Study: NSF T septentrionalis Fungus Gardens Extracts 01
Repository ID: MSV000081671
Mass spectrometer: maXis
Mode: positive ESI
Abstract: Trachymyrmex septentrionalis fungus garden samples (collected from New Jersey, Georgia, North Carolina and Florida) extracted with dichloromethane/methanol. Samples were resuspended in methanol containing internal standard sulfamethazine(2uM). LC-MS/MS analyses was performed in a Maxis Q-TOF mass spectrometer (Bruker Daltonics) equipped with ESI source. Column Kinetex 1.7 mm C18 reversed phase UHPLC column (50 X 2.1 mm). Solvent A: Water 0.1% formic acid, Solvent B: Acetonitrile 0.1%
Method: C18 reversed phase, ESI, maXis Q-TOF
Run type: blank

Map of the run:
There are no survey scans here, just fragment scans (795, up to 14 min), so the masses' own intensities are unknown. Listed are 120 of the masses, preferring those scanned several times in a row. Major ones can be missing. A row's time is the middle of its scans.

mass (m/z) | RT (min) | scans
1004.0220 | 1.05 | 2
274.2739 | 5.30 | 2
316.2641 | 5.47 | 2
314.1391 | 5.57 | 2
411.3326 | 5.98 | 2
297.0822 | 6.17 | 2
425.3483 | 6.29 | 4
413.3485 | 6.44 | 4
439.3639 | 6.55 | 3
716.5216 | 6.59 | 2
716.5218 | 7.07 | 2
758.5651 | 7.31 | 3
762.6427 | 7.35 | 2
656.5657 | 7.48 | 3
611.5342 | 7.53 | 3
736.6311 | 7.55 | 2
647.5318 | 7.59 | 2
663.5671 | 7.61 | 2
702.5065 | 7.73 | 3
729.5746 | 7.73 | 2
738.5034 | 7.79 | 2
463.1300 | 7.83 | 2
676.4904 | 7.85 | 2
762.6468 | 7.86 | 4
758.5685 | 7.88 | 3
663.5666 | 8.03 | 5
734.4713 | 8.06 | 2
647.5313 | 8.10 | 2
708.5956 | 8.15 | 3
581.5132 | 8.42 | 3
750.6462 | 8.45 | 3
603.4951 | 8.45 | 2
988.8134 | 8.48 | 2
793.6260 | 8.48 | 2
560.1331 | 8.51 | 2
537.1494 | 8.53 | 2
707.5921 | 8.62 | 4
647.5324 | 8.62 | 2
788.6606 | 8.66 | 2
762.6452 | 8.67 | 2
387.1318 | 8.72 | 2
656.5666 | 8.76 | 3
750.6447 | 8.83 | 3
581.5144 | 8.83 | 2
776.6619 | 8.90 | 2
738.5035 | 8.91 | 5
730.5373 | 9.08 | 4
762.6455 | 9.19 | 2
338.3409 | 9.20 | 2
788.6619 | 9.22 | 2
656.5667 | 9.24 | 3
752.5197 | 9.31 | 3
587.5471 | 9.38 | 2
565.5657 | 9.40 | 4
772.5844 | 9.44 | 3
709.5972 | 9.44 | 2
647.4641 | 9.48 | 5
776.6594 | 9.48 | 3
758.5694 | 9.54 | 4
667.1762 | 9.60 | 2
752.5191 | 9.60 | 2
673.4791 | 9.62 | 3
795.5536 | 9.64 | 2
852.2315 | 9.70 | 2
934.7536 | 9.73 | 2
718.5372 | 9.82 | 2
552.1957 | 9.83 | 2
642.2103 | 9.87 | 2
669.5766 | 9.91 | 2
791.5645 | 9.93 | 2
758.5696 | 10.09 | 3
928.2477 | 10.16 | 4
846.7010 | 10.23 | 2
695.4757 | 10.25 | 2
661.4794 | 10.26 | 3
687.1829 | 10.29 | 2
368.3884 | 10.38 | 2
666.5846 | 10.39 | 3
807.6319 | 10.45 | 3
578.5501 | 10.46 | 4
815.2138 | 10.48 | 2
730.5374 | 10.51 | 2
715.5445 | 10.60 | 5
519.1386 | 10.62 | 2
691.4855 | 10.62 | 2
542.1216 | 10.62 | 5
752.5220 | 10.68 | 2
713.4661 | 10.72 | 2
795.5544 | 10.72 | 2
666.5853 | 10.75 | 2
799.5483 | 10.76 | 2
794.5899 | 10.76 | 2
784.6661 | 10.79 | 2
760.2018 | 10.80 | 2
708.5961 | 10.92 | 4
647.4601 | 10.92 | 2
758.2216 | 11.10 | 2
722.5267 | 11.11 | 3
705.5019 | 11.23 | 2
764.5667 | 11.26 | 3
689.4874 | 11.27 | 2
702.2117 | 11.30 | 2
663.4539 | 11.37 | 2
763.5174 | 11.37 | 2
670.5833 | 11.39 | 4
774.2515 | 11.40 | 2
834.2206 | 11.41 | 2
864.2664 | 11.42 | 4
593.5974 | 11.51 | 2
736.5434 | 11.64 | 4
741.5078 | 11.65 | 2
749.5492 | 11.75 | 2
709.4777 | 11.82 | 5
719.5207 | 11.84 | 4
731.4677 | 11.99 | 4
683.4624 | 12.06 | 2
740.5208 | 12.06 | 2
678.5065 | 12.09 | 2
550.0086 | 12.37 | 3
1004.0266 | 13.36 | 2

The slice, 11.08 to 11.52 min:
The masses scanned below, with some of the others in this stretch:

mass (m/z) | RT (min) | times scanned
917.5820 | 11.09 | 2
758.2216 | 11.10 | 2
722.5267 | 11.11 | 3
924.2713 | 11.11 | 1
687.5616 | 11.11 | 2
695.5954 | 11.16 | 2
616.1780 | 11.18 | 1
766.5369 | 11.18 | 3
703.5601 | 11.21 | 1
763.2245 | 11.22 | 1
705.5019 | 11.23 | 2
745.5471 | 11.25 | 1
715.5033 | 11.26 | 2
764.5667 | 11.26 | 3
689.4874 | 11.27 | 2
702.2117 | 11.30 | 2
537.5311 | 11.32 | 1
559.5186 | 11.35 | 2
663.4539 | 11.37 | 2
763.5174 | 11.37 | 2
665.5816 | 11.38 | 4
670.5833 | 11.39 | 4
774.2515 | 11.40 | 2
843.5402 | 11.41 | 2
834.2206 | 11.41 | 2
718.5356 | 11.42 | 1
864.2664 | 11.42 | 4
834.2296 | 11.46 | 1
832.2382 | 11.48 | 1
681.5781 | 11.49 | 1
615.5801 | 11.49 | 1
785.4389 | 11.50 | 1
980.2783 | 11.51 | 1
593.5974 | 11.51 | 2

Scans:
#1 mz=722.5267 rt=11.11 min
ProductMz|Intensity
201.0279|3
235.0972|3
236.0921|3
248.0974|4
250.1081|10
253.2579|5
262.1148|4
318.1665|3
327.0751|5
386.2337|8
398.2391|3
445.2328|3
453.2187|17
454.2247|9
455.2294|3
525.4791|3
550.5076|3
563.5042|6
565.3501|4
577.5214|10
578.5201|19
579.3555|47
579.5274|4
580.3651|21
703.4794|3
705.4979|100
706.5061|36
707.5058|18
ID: Ion formula probably C45H73NO4P+. Another ion of the same compound would help confirm this. Confidence 0.54.
Peak formulas, by exact mass:
707.5058: C44H70NO4P+•
706.5061: C45H71O4P+•
705.4979: C45H70O4P+ (NH3 lost)
580.3651: C36H53O4P+•
453.2187: C27H34O4P+

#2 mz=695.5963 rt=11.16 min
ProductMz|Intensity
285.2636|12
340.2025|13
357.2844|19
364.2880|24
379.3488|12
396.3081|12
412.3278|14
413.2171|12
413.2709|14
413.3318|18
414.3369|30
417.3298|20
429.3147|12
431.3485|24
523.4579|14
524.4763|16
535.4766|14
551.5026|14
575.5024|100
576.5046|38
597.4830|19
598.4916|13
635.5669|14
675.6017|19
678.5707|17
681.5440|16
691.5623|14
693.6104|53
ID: Ion formula probably C46H79O4+. A better scan would help confirm this. Much of the strong signal is not assigned to this ion.

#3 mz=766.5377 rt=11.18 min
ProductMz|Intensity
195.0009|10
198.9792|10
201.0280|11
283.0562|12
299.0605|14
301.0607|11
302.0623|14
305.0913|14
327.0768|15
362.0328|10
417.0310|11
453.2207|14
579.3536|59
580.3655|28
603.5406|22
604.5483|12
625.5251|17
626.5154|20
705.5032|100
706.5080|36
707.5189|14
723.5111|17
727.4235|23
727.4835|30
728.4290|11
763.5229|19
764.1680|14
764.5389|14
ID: Ion formula probably C43H77NO8P+.

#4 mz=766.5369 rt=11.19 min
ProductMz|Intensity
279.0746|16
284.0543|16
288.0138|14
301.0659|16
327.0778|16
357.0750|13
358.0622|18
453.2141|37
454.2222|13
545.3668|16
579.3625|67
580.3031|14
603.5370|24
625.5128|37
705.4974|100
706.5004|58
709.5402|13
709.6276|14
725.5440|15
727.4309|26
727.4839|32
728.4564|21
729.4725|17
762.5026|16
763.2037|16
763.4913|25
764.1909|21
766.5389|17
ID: Ion formula probably C43H77NO8P+. Much of the strong signal is not assigned to this ion.

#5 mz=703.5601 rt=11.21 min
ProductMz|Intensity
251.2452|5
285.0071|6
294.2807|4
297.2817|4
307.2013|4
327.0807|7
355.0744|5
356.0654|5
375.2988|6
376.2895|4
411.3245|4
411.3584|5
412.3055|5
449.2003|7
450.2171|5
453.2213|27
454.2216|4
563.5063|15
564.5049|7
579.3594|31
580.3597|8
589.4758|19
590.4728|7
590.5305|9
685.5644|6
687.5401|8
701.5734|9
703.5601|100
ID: Ion formula probably C40H76N2NaO6+. Another ion of the same compound would help confirm this.

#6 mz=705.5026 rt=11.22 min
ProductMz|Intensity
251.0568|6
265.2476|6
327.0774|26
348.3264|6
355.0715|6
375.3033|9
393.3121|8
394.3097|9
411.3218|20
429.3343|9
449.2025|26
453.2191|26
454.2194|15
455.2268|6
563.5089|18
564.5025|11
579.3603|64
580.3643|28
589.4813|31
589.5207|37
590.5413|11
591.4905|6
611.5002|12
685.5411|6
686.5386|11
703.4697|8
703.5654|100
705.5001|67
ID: Ion formula probably C45H70O4P+. A better scan would help confirm this.

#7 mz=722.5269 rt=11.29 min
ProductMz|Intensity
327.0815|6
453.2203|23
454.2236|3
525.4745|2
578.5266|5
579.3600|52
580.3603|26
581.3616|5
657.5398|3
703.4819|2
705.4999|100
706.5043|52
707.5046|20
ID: Ion formula probably C45H73NO4P+. Another ion of the same compound would help confirm this. Confidence 0.65.
Peak formulas, by exact mass:
707.5046: C44H70NO4P+•
705.4999: C45H70O4P+ (NH3 lost)
579.3600: C36H52O4P+
453.2203: C27H34O4P+

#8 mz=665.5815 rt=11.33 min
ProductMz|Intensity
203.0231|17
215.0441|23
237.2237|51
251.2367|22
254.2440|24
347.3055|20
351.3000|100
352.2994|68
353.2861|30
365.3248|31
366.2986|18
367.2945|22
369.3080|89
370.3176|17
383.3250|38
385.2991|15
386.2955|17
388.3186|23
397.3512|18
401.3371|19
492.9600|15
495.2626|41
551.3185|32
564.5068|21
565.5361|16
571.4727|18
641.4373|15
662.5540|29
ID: Ion formula probably C40H77N2O5+.

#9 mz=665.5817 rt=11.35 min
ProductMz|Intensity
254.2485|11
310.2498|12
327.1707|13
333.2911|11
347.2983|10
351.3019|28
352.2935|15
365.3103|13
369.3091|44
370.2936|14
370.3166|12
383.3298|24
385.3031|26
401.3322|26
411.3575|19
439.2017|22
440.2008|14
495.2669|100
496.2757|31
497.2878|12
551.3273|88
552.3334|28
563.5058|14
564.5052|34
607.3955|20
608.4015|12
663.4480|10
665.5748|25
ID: Ion formula probably C40H77N2O5+. A better scan would help confirm this. Much of the strong signal is not assigned to this ion.

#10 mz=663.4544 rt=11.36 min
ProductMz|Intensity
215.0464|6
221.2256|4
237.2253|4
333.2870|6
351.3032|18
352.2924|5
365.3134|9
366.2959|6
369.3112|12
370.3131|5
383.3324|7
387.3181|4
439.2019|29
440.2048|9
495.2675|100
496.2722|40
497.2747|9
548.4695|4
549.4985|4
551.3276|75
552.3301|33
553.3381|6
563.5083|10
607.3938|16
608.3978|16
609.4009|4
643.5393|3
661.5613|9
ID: Likely Tris(2,4-di-tert-butylphenyl)phosphate, CC(C)(C)c1ccc(OP(=O)(Oc2ccc(C(C)(C)C)cc2C(C)(C)C)Oc2ccc(C(C)(C)C)cc2C(C)(C)C)c(C(C)(C)C)c1 (C42H63O4P, [M+H]+). Confidence 0.80. Likely class: Organic phosphoric acids and derivatives.
Candidates for C42H63O4P [M+H]+, with the chance of each:
Tris(2,4-di-tert-butylphenyl)phosphate, CC(C)(C)c1ccc(OP(=O)(Oc2ccc(C(C)(C)C)cc2C(C)(C)C)Oc2ccc(C(C)(C)C)cc2C(C)(C)C)c(C(C)(C)C)c1 80%
none of these 20%
Peak formulas, by exact mass:
608.3978: C38H57O4P+•
551.3276: C34H48O4P+
495.2675: C30H40O4P+
439.2019: C26H32O4P+
221.2256: C16H29+
215.0464: C9H12O4P+

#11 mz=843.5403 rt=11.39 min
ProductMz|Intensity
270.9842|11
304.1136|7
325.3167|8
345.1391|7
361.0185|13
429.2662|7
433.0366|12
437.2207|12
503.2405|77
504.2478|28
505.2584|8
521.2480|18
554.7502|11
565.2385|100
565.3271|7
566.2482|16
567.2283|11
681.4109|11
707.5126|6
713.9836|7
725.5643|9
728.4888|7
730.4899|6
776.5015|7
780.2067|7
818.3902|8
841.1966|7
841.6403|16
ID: Ion formula probably C53H71N4O5+.

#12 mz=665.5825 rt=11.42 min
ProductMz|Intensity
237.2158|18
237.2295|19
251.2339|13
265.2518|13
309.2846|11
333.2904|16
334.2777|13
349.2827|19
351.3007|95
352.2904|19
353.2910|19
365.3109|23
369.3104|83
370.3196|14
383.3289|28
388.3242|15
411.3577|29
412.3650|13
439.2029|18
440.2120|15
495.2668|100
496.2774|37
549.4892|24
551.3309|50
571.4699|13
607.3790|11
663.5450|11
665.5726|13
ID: Ion formula probably C40H77N2O5+.

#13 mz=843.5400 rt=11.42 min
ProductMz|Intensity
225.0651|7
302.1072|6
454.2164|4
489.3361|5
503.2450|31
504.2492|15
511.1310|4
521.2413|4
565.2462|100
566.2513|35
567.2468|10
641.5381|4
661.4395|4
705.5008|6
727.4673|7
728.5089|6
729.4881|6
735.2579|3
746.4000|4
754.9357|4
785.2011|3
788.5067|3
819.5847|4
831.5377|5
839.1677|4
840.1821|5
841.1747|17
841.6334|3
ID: Ion formula probably C53H71N4O5+. Confidence 0.57. Likely class: Tetrapyrroles and derivatives.
Candidates for C53H70N4O5 [M+H]+, with the chance of each:
C=CC1=C(C)c2cc3[nH]c(c4c5[nH]c(cc6nc(cc1n2)C(C)=C6CC)c(C)c5C(=O)OC4=O)C(CCC(=O)OCC=C(C)CCCC(C)CCCC(C)CCCC(C)C)C3C 22%
CCCCCC(C)CCCC(C)CC(C)CC(C)=CCOC(=O)CCC1c2nc(cc3[nH]c(cc4nc(cc5[nH]c6c2CC(=O)c6c5C)C(CC)=C4C=O)c(C2CO2)c3C)C1C (in silico) 3%
none of these 75%
Peak formulas, by exact mass:
565.2462: C33H33N4O5+
521.2413: C33H33N2O4+
489.3361: C33H45O3+
454.2164: C33H28NO+
225.0651: C13H9N2O2+

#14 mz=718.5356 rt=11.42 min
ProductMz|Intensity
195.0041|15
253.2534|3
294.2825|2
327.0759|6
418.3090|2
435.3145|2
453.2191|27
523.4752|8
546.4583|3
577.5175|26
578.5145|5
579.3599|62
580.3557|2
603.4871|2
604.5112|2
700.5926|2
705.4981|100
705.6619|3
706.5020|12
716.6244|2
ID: Ion formula probably C39H77NO8P+. Much of the strong signal is not assigned to this ion.

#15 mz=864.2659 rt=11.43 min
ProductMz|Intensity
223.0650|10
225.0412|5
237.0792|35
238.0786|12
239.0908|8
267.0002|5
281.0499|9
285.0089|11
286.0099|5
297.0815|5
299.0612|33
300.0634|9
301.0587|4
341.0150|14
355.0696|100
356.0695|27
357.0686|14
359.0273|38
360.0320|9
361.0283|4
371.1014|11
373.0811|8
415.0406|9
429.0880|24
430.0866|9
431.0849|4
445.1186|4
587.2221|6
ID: Reads as siloxane background ion. Confidence 0.95.

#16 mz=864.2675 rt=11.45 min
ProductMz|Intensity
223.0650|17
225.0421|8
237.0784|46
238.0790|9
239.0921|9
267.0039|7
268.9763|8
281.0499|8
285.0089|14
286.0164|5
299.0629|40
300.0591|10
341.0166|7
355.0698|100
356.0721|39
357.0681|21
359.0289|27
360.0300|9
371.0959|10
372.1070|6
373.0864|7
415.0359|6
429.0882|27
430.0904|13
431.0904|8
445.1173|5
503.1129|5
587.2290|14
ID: Reads as siloxane background ion. Confidence 0.95.

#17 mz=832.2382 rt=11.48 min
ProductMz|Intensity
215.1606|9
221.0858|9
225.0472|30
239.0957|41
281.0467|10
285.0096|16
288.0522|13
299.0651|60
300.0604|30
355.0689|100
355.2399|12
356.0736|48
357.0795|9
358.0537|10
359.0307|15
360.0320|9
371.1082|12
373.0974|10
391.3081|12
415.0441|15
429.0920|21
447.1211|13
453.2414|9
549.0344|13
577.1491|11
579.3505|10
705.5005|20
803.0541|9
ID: Reads as siloxane background ion. A better scan would help confirm this. Confidence 0.92.

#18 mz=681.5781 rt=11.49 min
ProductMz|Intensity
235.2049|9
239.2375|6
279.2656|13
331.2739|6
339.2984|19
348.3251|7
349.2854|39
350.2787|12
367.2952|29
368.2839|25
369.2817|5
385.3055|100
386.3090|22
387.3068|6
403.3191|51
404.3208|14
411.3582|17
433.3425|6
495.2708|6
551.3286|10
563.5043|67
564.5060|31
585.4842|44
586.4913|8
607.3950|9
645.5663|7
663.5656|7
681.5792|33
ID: Ion C40H77N2O6+, likely [M+H]+ of C40H76N2O6; structure open. A better scan would help confirm this. Confidence 0.80.
Peak formulas, by exact mass:
681.5792: C40H77N2O6+ precursor
663.5656: C40H75N2O5+ (H2O lost)
585.4842: C33H65N2O6+ (C7H12 lost)
563.5043: C36H67O4+
411.3582: C24H47N2O3+
385.3055: C21H41N2O4+
367.2952: C21H39N2O3+
349.2854: C21H37N2O2+
348.3251: C23H42NO+
331.2739: C21H35N2O+
239.2375: C16H31O+
235.2049: C16H27O+

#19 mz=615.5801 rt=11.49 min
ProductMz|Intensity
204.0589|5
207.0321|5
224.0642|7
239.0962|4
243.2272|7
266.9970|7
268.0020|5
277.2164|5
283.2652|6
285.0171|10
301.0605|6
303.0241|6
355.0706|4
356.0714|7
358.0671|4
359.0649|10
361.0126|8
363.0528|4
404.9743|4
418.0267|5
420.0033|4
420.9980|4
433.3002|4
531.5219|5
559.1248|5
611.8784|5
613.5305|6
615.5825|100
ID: Ion formula probably C38H76N2NaO2+. Another ion of the same compound would help confirm this.

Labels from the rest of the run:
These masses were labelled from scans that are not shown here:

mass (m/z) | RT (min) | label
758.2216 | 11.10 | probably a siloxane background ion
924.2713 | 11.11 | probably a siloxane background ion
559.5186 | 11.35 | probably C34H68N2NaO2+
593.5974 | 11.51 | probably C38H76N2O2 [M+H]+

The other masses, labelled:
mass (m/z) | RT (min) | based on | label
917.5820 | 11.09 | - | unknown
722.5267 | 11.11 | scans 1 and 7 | tentatively C45H73NO4P+
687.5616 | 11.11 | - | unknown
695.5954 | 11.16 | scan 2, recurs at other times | tentatively C46H79O4+ (the spectrum may be mixed) (perhaps background, or a peak's tail)
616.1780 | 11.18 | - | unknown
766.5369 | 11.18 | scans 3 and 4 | tentatively C43H77NO8P+
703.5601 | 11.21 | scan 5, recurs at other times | tentatively C40H76N2NaO6+ (perhaps background, or a peak's tail)
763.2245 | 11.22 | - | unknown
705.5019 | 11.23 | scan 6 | tentatively C45H70O4P+
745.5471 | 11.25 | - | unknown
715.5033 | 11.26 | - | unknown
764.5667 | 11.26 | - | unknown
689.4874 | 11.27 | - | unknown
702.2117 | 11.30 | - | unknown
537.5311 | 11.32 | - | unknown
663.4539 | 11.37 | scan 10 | likely Tris(2,4-di-tert-butylphenyl)phosphate, C42H63O4P [M+H]+, usually a lab contaminant
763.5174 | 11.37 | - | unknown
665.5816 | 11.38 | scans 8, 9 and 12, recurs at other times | tentatively C40H77N2O5+ (perhaps background, or a peak's tail)
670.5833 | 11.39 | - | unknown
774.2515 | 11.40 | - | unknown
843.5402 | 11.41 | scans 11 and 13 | tentatively C53H71N4O5+
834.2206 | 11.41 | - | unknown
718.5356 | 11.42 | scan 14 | tentatively C39H77NO8P+ (the spectrum may be mixed)
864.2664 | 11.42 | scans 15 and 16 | probably a siloxane background ion
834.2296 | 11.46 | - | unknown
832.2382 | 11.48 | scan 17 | probably a siloxane background ion
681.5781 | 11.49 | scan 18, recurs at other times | probably C40H76N2O6 [M+H]+ (perhaps background, or a peak's tail)
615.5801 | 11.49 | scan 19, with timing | probably [M+Na]+ of the molecule that gives 593.5974 (C38H76N2O2)
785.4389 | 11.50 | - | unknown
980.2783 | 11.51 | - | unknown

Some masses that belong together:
- At 11.51 min, 2 masses probably come from one molecule, C38H76N2O2: 593.5974 [M+H]+ and 615.5801 [M+Na]+.